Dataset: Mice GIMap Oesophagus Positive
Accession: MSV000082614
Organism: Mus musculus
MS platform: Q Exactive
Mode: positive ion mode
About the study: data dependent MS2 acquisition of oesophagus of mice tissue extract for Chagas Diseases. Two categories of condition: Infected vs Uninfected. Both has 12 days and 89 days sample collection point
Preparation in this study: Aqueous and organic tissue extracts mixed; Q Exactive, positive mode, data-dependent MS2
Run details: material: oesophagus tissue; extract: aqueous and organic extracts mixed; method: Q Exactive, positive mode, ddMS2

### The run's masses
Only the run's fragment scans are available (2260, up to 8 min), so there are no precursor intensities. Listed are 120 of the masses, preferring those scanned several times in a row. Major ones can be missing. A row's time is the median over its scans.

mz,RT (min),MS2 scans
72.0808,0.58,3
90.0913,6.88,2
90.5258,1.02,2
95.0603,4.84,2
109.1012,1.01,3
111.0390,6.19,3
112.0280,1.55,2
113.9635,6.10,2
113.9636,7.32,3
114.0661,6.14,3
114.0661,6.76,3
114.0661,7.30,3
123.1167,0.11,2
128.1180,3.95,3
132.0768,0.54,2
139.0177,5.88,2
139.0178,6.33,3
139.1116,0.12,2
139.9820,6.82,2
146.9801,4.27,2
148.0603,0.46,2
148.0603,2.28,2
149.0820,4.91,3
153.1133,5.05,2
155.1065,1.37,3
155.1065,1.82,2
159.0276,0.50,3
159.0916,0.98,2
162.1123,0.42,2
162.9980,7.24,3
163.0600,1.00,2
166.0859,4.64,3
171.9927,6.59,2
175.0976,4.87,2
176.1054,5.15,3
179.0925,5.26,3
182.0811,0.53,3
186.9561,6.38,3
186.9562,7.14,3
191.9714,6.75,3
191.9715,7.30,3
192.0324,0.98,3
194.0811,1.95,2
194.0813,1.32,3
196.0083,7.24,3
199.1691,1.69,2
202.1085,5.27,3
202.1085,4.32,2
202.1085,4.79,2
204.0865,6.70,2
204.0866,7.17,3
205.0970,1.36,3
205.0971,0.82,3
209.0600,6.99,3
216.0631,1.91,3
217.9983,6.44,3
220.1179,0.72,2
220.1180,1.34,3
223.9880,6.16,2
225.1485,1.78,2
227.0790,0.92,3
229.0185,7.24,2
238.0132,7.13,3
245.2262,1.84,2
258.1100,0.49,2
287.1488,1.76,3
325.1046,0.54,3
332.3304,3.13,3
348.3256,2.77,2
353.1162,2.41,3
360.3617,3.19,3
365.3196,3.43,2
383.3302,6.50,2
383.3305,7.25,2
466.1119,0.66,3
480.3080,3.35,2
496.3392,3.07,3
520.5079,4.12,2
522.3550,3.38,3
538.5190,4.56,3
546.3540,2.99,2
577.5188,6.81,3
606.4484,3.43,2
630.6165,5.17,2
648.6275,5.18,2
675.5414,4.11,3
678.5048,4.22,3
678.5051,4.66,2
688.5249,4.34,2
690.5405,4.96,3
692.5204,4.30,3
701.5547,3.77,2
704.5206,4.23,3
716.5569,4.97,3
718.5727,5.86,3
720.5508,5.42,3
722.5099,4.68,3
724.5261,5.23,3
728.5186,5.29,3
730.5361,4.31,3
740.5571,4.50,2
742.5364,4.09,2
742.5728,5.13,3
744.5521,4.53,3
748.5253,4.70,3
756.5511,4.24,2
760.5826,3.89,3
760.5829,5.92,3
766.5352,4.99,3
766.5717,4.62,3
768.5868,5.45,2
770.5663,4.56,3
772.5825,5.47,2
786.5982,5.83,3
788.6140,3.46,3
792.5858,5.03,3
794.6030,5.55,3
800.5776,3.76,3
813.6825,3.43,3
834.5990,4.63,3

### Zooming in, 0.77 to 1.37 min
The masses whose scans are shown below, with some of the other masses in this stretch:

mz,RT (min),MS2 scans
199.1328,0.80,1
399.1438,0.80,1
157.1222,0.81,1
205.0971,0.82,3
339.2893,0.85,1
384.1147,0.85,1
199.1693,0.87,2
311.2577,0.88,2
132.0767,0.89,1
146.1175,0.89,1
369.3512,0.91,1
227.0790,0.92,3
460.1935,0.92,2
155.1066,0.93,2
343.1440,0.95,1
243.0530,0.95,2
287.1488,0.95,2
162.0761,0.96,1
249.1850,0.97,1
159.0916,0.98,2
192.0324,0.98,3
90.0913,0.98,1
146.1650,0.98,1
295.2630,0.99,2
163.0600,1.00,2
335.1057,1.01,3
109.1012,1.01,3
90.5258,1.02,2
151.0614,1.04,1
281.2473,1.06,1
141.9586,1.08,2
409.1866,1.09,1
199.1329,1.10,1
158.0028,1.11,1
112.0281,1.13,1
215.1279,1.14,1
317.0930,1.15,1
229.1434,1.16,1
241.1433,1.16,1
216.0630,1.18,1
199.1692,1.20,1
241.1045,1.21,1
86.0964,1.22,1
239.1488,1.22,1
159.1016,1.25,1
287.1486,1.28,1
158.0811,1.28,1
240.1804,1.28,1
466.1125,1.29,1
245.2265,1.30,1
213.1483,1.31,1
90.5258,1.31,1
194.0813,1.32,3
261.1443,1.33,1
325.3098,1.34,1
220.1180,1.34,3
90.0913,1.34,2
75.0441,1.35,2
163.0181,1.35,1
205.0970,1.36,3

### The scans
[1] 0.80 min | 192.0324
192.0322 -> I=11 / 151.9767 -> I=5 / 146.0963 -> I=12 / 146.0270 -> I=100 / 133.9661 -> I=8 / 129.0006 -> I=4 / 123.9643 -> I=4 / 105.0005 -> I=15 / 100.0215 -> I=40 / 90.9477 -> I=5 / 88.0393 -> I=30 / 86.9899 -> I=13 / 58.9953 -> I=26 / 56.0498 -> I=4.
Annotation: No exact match. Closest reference: a known compound, O=C(O)CC(NCCS)C(=O)O ([M+H]+ 194.0482), shifted by -2.0157 (-H2). 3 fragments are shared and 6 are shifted. Likely C6H9NO4S, observed as [M+H]+. Probably two fewer hydrogens (one more ring or double bond); the site is not known. Treat the relationship as a lead only.
Assigned peaks: 192.0322 C6H10NO4S+ (precursor); 146.0270 C5H8NO2S+ loss of CH2O2; 129.0006 C5H5O2S+ loss of CH5NO2; 105.0005 C3H5O2S+ loss of C3H5NO2; 100.0215 C4H6NS+ loss of C2H4O4; 88.0393 C3H6NO2+ loss of C3H4O2S; 86.9899 C3H3OS+ loss of C3H7NO3; 58.9953 C2H3S+ loss of C4H7NO4

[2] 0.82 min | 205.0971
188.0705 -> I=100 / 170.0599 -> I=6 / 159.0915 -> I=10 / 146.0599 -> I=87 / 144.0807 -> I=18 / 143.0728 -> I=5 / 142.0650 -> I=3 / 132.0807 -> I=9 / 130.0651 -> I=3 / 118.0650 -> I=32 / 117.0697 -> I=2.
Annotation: Level 2: Tryptophan | C11H12N2O2 | [M+H]+ | c1cccc2c(CC(N)C(=O)O)c[nH]c12 The spectrum does not separate it from O=C(O)CNCc1c[nH]c2ccccc12.
Assigned peaks: 188.0705 C11H10NO2+ loss of NH3; 170.0599 C11H8NO+ loss of H2O + NH3; 159.0915 C10H11N2+ loss of CH2O2; 146.0599 C9H8NO+ loss of C2H5NO; 144.0807 C10H10N+ loss of CH3NO2; 142.0650 C10H8N+ loss of CH5NO2; 132.0807 C9H10N+ loss of C2H3NO2; 130.0651 C9H8N+ loss of C2H5NO2; 118.0650 C8H8N+ loss of C3H5NO2; 117.0697 C9H9+ loss of C2H4N2O2

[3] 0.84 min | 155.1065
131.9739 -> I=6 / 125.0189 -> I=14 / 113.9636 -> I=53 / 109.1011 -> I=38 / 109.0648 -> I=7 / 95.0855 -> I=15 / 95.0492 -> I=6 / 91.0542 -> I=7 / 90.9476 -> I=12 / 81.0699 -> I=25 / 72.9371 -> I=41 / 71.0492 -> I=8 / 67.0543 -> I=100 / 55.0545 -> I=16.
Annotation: Ion C9H15O2+, likely [M+H]+ of C9H14O2; structure open.
Chance of each structure for C9H14O2 [M+H]+: 2-nonen-4-olide, CCCCCC1C=CC(=O)O1: 12%; none of these: 88%
Assigned peaks: 109.1011 C8H13+ loss of CH2O2; 109.0648 C7H9O+ loss of C2H6O; 95.0855 C7H11+ loss of C2H4O2; 95.0492 C6H7O+ loss of C3H8O; 91.0542 C7H7+; 81.0699 C6H9+ loss of C3H6O2; 71.0492 C4H7O+ loss of C5H8O; 67.0543 C5H7+ loss of C4H8O2; 55.0545 C4H7+ loss of C5H8O2

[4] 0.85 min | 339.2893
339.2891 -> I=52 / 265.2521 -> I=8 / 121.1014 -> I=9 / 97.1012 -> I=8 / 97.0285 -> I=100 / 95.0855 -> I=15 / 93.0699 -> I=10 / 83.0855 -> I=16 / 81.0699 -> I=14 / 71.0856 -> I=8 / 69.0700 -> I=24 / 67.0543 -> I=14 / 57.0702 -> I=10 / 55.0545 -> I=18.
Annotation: Composition C21H39O3+; not identified further.
Assigned peaks: 339.2891 C21H39O3+ (precursor); 265.2521 C18H33O+ loss of C3H6O2; 121.1014 C9H13+; 97.1012 C7H13+; 97.0285 C5H5O2+; 95.0855 C7H11+; 93.0699 C7H9+; 83.0855 C6H11+; 81.0699 C6H9+; 71.0856 C5H11+; 69.0700 C5H9+; 67.0543 C5H7+; 57.0702 C4H9+; 55.0545 C4H7+

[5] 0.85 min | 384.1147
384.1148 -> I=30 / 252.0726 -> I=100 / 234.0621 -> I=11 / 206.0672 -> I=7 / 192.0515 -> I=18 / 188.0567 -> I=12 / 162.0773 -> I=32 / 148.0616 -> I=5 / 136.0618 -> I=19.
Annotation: Neutral formula C14H17N5O8 ([M+H]+); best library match S-N6-succinyladenosine, SMILES O=C(O)CC(Nc1ncnc2c1ncn2C1OC(CO)C(O)C1O)C(=O)O.
Assigned peaks: 384.1148 C14H18N5O8+ (precursor); 252.0726 C9H10N5O4+ from *n1cnc2c(NC(CC(=O)O)C(=O)O)ncnc21; 234.0621 C9H8N5O3+ loss of C5H10O5; 206.0672 C8H8N5O2+ loss of C6H10O6; 192.0515 C7H6N5O2+ loss of C7H12O6; 188.0567 C8H6N5O+ loss of C6H12O7; 162.0773 C7H8N5+; 148.0616 C6H6N5+; 136.0618 C5H6N5+ protonated adenine

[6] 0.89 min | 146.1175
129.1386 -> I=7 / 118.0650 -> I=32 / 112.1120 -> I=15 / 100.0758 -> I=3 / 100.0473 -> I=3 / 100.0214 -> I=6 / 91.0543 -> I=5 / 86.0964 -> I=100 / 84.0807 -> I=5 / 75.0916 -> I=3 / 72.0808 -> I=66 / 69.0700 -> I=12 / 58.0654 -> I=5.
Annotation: Composition C7H16NO2+; not identified further. Class: Carboxylic acids and derivatives.
Assigned peaks: 86.0964 C5H12N+ loss of C2H4O2; 84.0807 C5H10N+ loss of C2H6O2; 72.0808 C4H10N+ loss of C3H6O2; 69.0700 C5H9+ loss of C2H7NO2; 58.0654 C3H8N+ loss of C4H8O2

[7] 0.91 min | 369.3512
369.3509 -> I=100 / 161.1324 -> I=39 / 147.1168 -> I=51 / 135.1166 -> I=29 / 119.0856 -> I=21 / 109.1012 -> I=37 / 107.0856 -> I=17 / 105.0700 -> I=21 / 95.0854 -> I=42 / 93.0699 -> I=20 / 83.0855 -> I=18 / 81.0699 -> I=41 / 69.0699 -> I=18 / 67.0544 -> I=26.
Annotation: The ion is best explained as C27H45+.
Assigned peaks: 369.3509 C27H45+ (precursor); 161.1324 C12H17+; 147.1168 C11H15+; 135.1166 C10H15+; 119.0856 C9H11+; 109.1012 C8H13+; 107.0856 C8H11+; 105.0700 C8H9+; 95.0854 C7H11+; 93.0699 C7H9+; 83.0855 C6H11+; 81.0699 C6H9+; 69.0699 C5H9+; 67.0544 C5H7+

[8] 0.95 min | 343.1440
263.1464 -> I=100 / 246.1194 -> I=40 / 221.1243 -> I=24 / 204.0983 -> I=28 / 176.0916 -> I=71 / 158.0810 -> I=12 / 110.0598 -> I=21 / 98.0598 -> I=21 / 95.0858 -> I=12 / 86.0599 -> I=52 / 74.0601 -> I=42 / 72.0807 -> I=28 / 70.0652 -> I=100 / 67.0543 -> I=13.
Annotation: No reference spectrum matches. No confident formula. Small ions: 158.0810 C7H12NO3+, 110.0598 C6H8NO+, 98.0598 C5H8NO+, 95.0858 C7H11+, 86.0599 C4H8NO+, 74.0601 C3H8NO+, 72.0807 C4H10N+, 70.0652 C4H8N+, 67.0543 C5H7+. Often a marker: 70.0652 (proline immonium); isomers are possible.

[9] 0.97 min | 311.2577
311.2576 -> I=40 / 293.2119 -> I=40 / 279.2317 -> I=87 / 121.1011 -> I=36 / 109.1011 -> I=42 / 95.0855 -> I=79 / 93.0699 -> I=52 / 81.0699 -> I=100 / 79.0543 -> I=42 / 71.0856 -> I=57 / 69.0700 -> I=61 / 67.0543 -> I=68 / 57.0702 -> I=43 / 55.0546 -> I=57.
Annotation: Composition C19H35O3+; not identified further.
Assigned peaks: 311.2576 C19H35O3+ (precursor); 279.2317 C18H31O2+ loss of CH4O; 121.1011 C9H13+ loss of C10H22O3; 109.1011 C8H13+; 95.0855 C7H11+; 93.0699 C7H9+; 81.0699 C6H9+; 79.0543 C6H7+; 71.0856 C5H11+; 69.0700 C5H9+; 67.0543 C5H7+; 57.0702 C4H9+; 55.0546 C4H7+

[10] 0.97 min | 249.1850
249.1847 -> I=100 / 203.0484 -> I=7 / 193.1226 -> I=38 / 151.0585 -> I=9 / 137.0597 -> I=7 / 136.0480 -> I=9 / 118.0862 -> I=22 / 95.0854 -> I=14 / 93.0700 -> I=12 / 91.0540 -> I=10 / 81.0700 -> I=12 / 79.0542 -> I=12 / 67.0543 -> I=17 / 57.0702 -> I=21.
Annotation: Composition C16H25O2+; not identified further.
Assigned peaks: 249.1847 C16H25O2+ (precursor); 193.1226 C12H17O2+ loss of C4H8; 137.0597 C8H9O2+ loss of C8H16; 95.0854 C7H11+ loss of C9H14O2; 93.0700 C7H9+ loss of C9H16O2; 91.0540 C7H7+ loss of C9H18O2; 81.0700 C6H9+ loss of C10H16O2; 79.0542 C6H7+ loss of C10H18O2; 67.0543 C5H7+ loss of C11H18O2; 57.0702 C4H9+ loss of C12H16O2

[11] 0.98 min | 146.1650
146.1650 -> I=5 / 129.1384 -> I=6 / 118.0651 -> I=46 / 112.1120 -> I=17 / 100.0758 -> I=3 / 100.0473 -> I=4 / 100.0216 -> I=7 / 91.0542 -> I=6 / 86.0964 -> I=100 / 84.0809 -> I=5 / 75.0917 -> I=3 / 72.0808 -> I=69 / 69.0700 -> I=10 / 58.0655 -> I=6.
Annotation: Ion C7H20N3+, likely [M+H]+ of C7H19N3; structure open. Class: Organonitrogen compounds.
Assigned peaks: 146.1650 C7H20N3+ (precursor); 129.1384 C7H17N2+ loss of NH3; 86.0964 C5H12N+ loss of C2H8N2; 72.0808 C4H10N+ loss of C3H10N2; 69.0700 C5H9+; 58.0655 C3H8N+ loss of C4H12N2

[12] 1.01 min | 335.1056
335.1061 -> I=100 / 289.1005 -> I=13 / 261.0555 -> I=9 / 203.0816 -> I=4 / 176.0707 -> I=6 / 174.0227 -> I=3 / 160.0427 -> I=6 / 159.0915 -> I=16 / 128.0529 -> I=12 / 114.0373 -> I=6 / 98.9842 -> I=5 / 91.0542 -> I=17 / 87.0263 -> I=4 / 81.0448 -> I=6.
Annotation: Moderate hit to Penicillin G, CC1(C)SC2C(NC(=O)Cc3ccccc3)C(=O)N2C1C(=O)O; C16H18N2O4S as [M+H]+. The formula is firmer than the structure. Compound class: Organic acids and derivatives > Carboxylic acids and derivatives.
Assigned peaks: 335.1061 C16H19N2O4S+ (precursor); 289.1005 C15H17N2O2S+ loss of CH2O2; 176.0707 C10H10NO2+ loss of C6H9NO2S; 160.0427 C6H10NO2S+ loss of C10H9NO2; 159.0915 C10H11N2+ loss of C6H8O4S; 128.0529 C6H10NS+; 114.0373 C5H8NS+; 91.0542 C7H7+; 81.0448 C4H5N2+

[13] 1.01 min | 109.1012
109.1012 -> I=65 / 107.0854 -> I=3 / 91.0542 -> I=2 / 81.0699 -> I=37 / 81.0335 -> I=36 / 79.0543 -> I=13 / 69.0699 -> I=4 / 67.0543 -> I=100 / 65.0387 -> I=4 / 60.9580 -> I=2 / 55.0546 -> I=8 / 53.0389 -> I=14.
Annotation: Composition C8H13+; not identified further.
Assigned peaks: 109.1012 C8H13+ (precursor); 81.0699 C6H9+ loss of C2H4; 79.0543 C6H7+ loss of C2H6; 69.0699 C5H9+ loss of C3H4; 67.0543 C5H7+ loss of C3H6; 55.0546 C4H7+ loss of C4H6; 53.0389 C4H5+ loss of C4H8

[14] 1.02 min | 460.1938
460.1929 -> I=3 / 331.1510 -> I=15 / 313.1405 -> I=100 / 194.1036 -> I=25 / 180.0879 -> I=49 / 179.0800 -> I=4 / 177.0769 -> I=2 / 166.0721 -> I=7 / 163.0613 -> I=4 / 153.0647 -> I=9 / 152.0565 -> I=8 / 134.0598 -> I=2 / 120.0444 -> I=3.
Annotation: 5-methyltetrahydrofolic acid, CN1c2c(nc(N)[nH]c2=O)NCC1CNc1ccc(C(=O)NC(CCC(=O)O)C(=O)O)cc1; C20H25N7O6, [M+H]+. No standard was run. Class: Pteridines and derivatives.
Chance of each structure for C20H25N7O6 [M+H]+: 5-methyltetrahydrofolic acid, CN1c2c(nc(N)[nH]c2=O)NCC1CNc1ccc(C(=O)NC(CCC(=O)O)C(=O)O)cc1: 96%; none of these: 4%
Assigned peaks: 460.1929 C20H26N7O6+ (precursor); 331.1510 C15H19N6O3+ loss of C5H7NO3; 313.1405 C15H17N6O2+ from *C(=O)c1ccc(NCC2CNc3nc(N)[nH]c(=O)c3N2C)cc1; 194.1036 C8H12N5O+ from *CC1CNc2nc(N)[nH]c(=O)c2N1C; 180.0879 C7H10N5O+ from *C1CNc2nc(N)[nH]c(=O)c2N1C; 166.0721 C6H8N5O+; 163.0613 C7H7N4O+; 152.0565 C5H6N5O+

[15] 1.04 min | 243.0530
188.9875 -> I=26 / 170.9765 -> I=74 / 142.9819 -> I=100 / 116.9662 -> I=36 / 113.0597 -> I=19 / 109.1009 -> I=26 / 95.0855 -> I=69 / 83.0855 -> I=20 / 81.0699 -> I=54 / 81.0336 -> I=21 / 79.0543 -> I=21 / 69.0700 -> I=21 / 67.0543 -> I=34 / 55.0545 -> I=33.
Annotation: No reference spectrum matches. No confident formula. Small ions: 113.0597 C6H9O2+, 95.0855 C7H11+, 83.0855 C6H11+, 81.0699 C6H9+, 81.0336 C5H5O+, 79.0543 C6H7+, 69.0700 C5H9+, 67.0543 C5H7+, 55.0545 C4H7+.

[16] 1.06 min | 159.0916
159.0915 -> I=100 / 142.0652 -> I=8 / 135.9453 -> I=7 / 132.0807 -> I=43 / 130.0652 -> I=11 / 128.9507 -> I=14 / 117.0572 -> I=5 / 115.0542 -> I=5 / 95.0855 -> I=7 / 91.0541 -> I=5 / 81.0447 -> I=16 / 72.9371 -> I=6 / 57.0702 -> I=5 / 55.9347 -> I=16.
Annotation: Ion formula probably C10H11N2+.
Assigned peaks: 159.0915 C10H11N2+ (precursor); 142.0652 C10H8N+ loss of NH3; 132.0807 C9H10N+ loss of HCN; 130.0652 C9H8N+ loss of CH3N; 117.0572 C8H7N+•; 115.0542 C9H7+ loss of CH4N2; 91.0541 C7H7+ loss of C3H4N2; 81.0447 C4H5N2+ loss of C6H6

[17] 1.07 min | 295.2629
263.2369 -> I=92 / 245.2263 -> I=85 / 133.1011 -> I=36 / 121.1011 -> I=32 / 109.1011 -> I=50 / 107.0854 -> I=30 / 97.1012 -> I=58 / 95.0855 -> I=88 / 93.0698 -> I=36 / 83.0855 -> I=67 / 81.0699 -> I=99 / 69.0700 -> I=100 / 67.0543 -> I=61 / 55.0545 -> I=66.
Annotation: Tentatively the lipid FA 18:1;O methyl ester (C19H36O3, [M+H-H2O]+).
Assigned peaks: 263.2369 C18H31O+ loss of CH4O; 245.2263 C18H29+; 133.1011 C10H13+; 121.1011 C9H13+ loss of C10H22O2; 109.1011 C8H13+ loss of C11H22O2; 107.0854 C8H11+ loss of C11H24O2; 97.1012 C7H13+ loss of C12H22O2; 95.0855 C7H11+; 93.0698 C7H9+; 83.0855 C6H11+; 81.0699 C6H9+; 69.0700 C5H9+; 67.0543 C5H7+; 55.0545 C4H7+

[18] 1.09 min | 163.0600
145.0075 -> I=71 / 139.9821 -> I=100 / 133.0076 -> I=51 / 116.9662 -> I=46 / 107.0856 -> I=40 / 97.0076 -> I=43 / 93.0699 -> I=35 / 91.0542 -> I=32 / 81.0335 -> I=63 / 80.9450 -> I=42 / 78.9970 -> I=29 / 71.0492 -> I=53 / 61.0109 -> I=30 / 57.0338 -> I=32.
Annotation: Ion formula probably C6H11O5+. Much of the strong signal is not assigned to this ion.

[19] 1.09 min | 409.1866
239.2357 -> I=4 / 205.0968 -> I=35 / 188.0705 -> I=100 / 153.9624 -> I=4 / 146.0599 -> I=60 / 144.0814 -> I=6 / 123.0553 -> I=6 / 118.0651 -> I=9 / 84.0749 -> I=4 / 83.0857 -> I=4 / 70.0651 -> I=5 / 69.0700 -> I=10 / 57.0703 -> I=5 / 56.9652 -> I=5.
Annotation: Composition C22H25N4O4+; not identified further.
Assigned peaks: 205.0968 C11H13N2O2+; 188.0705 C11H10NO2+; 146.0599 C9H8NO+; 144.0814 C10H10N+; 123.0553 C6H7N2O+; 118.0651 C8H8N+; 83.0857 C6H11+; 70.0651 C4H8N+; 69.0700 C5H9+; 57.0703 C4H9+

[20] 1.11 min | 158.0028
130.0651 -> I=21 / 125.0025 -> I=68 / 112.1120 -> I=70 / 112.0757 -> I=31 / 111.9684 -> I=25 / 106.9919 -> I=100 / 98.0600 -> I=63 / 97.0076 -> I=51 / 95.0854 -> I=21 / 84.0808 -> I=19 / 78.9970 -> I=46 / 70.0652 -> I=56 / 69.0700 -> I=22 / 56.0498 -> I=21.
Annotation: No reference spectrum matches. No confident formula.

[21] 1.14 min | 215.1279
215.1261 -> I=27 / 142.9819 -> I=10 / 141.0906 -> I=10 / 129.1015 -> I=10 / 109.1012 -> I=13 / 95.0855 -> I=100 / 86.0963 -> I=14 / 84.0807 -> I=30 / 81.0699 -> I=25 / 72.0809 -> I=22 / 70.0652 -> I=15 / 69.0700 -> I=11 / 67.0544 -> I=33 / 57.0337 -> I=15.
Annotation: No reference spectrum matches. No confident formula. Mass differences fit C6H10O4 to 69.0700. Small ions: 141.0906 C8H13O2+, 109.1012 C8H13+, 95.0855 C7H11+, 86.0963 C5H12N+, 84.0807 C5H10N+, 81.0699 C6H9+, 72.0809 C4H10N+, 70.0652 C4H8N+, 69.0700 C5H9+, 67.0544 C5H7+, 57.0337 C3H5O+. Often a marker: 84.0807 (lysine or pipecolate immonium), 70.0652 (proline immonium); isomers are possible.

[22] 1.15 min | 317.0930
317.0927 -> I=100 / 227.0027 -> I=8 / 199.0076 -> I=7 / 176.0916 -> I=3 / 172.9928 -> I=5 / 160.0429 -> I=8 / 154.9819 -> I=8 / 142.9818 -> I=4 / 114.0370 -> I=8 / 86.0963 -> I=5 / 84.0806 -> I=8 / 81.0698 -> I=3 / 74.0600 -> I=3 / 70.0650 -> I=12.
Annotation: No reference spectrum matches. No confident formula. Small ions: 86.0963 C5H12N+, 84.0806 C5H10N+, 81.0698 C6H9+, 74.0600 C3H8NO+, 70.0650 C4H8N+. Often a marker: 86.0963 (leucine or isoleucine immonium), 84.0806 (lysine or pipecolate immonium), 70.0650 (proline immonium); isomers are possible.

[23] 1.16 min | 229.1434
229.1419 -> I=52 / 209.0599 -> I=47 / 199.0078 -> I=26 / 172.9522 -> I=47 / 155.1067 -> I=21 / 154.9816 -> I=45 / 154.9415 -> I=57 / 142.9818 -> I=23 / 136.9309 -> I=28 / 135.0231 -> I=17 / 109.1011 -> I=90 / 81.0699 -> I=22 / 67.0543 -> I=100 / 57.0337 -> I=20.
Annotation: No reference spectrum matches. No confident formula. Small ions: 155.1067 C9H15O2+, 109.1011 C8H13+, 81.0699 C6H9+, 67.0543 C5H7+, 57.0337 C3H5O+.

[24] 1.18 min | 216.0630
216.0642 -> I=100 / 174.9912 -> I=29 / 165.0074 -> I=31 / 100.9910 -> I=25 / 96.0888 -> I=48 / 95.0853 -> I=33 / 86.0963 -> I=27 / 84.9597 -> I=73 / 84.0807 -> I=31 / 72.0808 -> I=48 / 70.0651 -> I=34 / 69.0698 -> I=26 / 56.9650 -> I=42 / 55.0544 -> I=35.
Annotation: Composition C10H11NNaO3+; not identified further. Another ion of the same compound would help confirm this.

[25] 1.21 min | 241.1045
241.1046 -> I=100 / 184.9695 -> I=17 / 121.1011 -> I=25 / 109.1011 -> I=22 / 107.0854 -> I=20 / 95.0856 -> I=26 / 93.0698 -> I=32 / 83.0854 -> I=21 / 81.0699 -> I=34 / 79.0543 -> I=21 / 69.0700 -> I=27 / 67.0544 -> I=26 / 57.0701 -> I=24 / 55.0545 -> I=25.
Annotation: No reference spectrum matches. No confident formula. Small ions: 109.1011 C8H13+, 95.0856 C7H11+, 83.0854 C6H11+, 81.0699 C6H9+, 79.0543 C6H7+, 69.0700 C5H9+, 67.0544 C5H7+, 57.0701 C4H9+, 55.0545 C4H7+.

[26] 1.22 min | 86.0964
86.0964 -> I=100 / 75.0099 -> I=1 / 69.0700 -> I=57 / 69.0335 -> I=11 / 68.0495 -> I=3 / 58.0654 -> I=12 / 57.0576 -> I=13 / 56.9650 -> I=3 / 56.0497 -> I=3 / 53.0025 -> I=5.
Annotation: Ion C5H12N+, likely [M+H]+ of C5H11N; structure open.
Chance of each structure for C5H11N [M+H]+: pentan-2-imine, CCCC(C)=N: 9%; Piperidine, C1CCNCC1: 6%; 2-methylbutan-1-imine, CCC(C)C=N: 3%; none of these: 82%
Assigned peaks: 86.0964 C5H12N+ (precursor); 69.0700 C5H9+ loss of NH3; 58.0654 C3H8N+ loss of C2H4; 56.0497 C3H6N+ loss of C2H6

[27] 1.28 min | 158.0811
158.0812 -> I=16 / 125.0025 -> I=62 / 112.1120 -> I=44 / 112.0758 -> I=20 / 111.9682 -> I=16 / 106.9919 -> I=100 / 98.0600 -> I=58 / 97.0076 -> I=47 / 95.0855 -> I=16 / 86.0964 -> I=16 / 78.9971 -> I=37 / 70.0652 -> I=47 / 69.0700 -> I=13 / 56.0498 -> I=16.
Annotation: Ion C7H12NO3+, likely [M+H]+ of C7H11NO3; structure open.

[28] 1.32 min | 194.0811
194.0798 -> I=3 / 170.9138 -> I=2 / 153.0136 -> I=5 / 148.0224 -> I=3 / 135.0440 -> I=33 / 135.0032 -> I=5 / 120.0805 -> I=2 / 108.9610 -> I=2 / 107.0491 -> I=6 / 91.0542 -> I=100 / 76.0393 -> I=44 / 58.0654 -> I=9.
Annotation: Phenylacetylglycine, O=C(O)CNC(=O)Cc1ccccc1; C10H11NO3, [M+H]+. No standard was run. Class: Carboxylic acids and derivatives.
Chance of each structure for C10H11NO3 [M+H]+: Phenylacetylglycine, O=C(O)CNC(=O)Cc1ccccc1: 91%; none of these: 9%
Assigned peaks: 194.0798 C10H12NO3+ (precursor); 135.0440 C8H7O2+ loss of C2H5NO; 107.0491 C7H7O+ loss of C3H5NO2; 91.0542 C7H7+ benzyl/tropylium; 76.0393 C2H6NO2+ loss of C8H6O; 58.0654 C3H8N+ loss of C7H4O3

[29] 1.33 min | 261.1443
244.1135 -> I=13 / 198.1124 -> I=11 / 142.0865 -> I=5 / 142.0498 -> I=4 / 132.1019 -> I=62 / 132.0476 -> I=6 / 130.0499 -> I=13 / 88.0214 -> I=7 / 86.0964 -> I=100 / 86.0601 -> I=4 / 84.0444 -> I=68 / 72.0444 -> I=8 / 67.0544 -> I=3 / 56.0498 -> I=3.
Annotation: Neutral formula C11H20N2O5 ([M+H]+); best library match gamma-Glutamylleucine, SMILES CC(C)CC(N=C(O)CCC(N)C(=O)O)C(=O)O. Isomers are not excluded. (Carboxylic acids and derivatives).
Assigned peaks: 198.1124 C10H16NO3+ loss of CH5NO2; 142.0498 C6H8NO3+ loss of C5H13NO2; 132.1019 C6H14NO2+ loss of C5H7NO3; 130.0499 C5H8NO3+ loss of C6H13NO2; 86.0964 C5H12N+ loss of C6H9NO5; 86.0601 C4H8NO+ loss of C7H13NO4; 84.0444 C4H6NO+ loss of C7H15NO4; 56.0498 C3H6N+

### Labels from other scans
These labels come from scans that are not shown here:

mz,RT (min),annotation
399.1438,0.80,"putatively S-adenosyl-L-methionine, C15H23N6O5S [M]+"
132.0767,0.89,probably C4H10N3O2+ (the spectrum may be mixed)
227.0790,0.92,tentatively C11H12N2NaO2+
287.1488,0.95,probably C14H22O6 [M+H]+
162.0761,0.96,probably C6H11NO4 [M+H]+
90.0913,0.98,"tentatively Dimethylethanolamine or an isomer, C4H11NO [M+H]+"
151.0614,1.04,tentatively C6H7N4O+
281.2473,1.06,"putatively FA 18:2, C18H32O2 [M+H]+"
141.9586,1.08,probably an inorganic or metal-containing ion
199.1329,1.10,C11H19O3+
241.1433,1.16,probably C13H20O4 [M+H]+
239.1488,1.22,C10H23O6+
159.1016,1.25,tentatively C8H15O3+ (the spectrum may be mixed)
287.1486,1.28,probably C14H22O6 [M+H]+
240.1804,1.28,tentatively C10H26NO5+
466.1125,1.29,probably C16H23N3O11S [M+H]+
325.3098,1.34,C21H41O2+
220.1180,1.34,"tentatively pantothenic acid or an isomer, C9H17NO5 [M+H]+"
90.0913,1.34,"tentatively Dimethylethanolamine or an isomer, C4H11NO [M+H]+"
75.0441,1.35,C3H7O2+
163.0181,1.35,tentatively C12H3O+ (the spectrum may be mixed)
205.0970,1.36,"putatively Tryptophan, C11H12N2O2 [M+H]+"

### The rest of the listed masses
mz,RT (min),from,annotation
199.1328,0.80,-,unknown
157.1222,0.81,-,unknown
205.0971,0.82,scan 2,"putatively Tryptophan or an isomer, C11H12N2O2 [M+H]+"
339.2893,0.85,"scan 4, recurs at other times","C21H39O3+ (perhaps background, or a peak's tail)"
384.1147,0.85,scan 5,"putatively S-N6-succinyladenosine, C14H17N5O8 [M+H]+"
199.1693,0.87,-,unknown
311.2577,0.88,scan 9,C19H35O3+
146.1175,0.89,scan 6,C7H16NO2+
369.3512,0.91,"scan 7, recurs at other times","C27H45+ (perhaps background, or a peak's tail)"
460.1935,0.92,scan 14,"5-methyltetrahydrofolic acid, C20H25N7O6 [M+H]+"
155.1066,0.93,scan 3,probably C9H14O2 [M+H]+
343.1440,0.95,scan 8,unknown
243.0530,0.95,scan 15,unknown
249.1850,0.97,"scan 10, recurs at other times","C16H25O2+ (perhaps background, or a peak's tail)"
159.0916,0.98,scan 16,tentatively C10H11N2+
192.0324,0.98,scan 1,probably C6H9NO4S [M+H]+
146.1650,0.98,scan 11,probably C7H19N3 [M+H]+
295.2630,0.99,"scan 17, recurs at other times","tentatively FA 18:1;O methyl ester, C19H36O3 [M+H-H2O]+ (perhaps background, or a peak's tail)"
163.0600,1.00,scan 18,tentatively C6H11O5+ (the spectrum may be mixed)
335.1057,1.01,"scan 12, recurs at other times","tentatively Penicillin G or an isomer, C16H18N2O4S [M+H]+ (perhaps background, or a peak's tail)"
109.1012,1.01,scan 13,C8H13+
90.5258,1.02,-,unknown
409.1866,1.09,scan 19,C22H25N4O4+
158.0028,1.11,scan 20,unknown
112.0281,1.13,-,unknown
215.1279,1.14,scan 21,unknown
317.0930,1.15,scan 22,unknown
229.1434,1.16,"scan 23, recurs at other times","unknown (perhaps background, or a peak's tail)"
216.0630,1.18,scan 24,probably C10H11NNaO3+
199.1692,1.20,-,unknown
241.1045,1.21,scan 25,unknown
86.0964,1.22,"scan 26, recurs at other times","probably C5H11N [M+H]+ (perhaps background, or a peak's tail)"
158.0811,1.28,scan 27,probably C7H11NO3 [M+H]+
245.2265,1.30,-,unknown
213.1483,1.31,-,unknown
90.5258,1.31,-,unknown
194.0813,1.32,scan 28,"Phenylacetylglycine, C10H11NO3 [M+H]+"
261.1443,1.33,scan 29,"putatively gamma-Glutamylleucine or an isomer, C11H20N2O5 [M+H]+"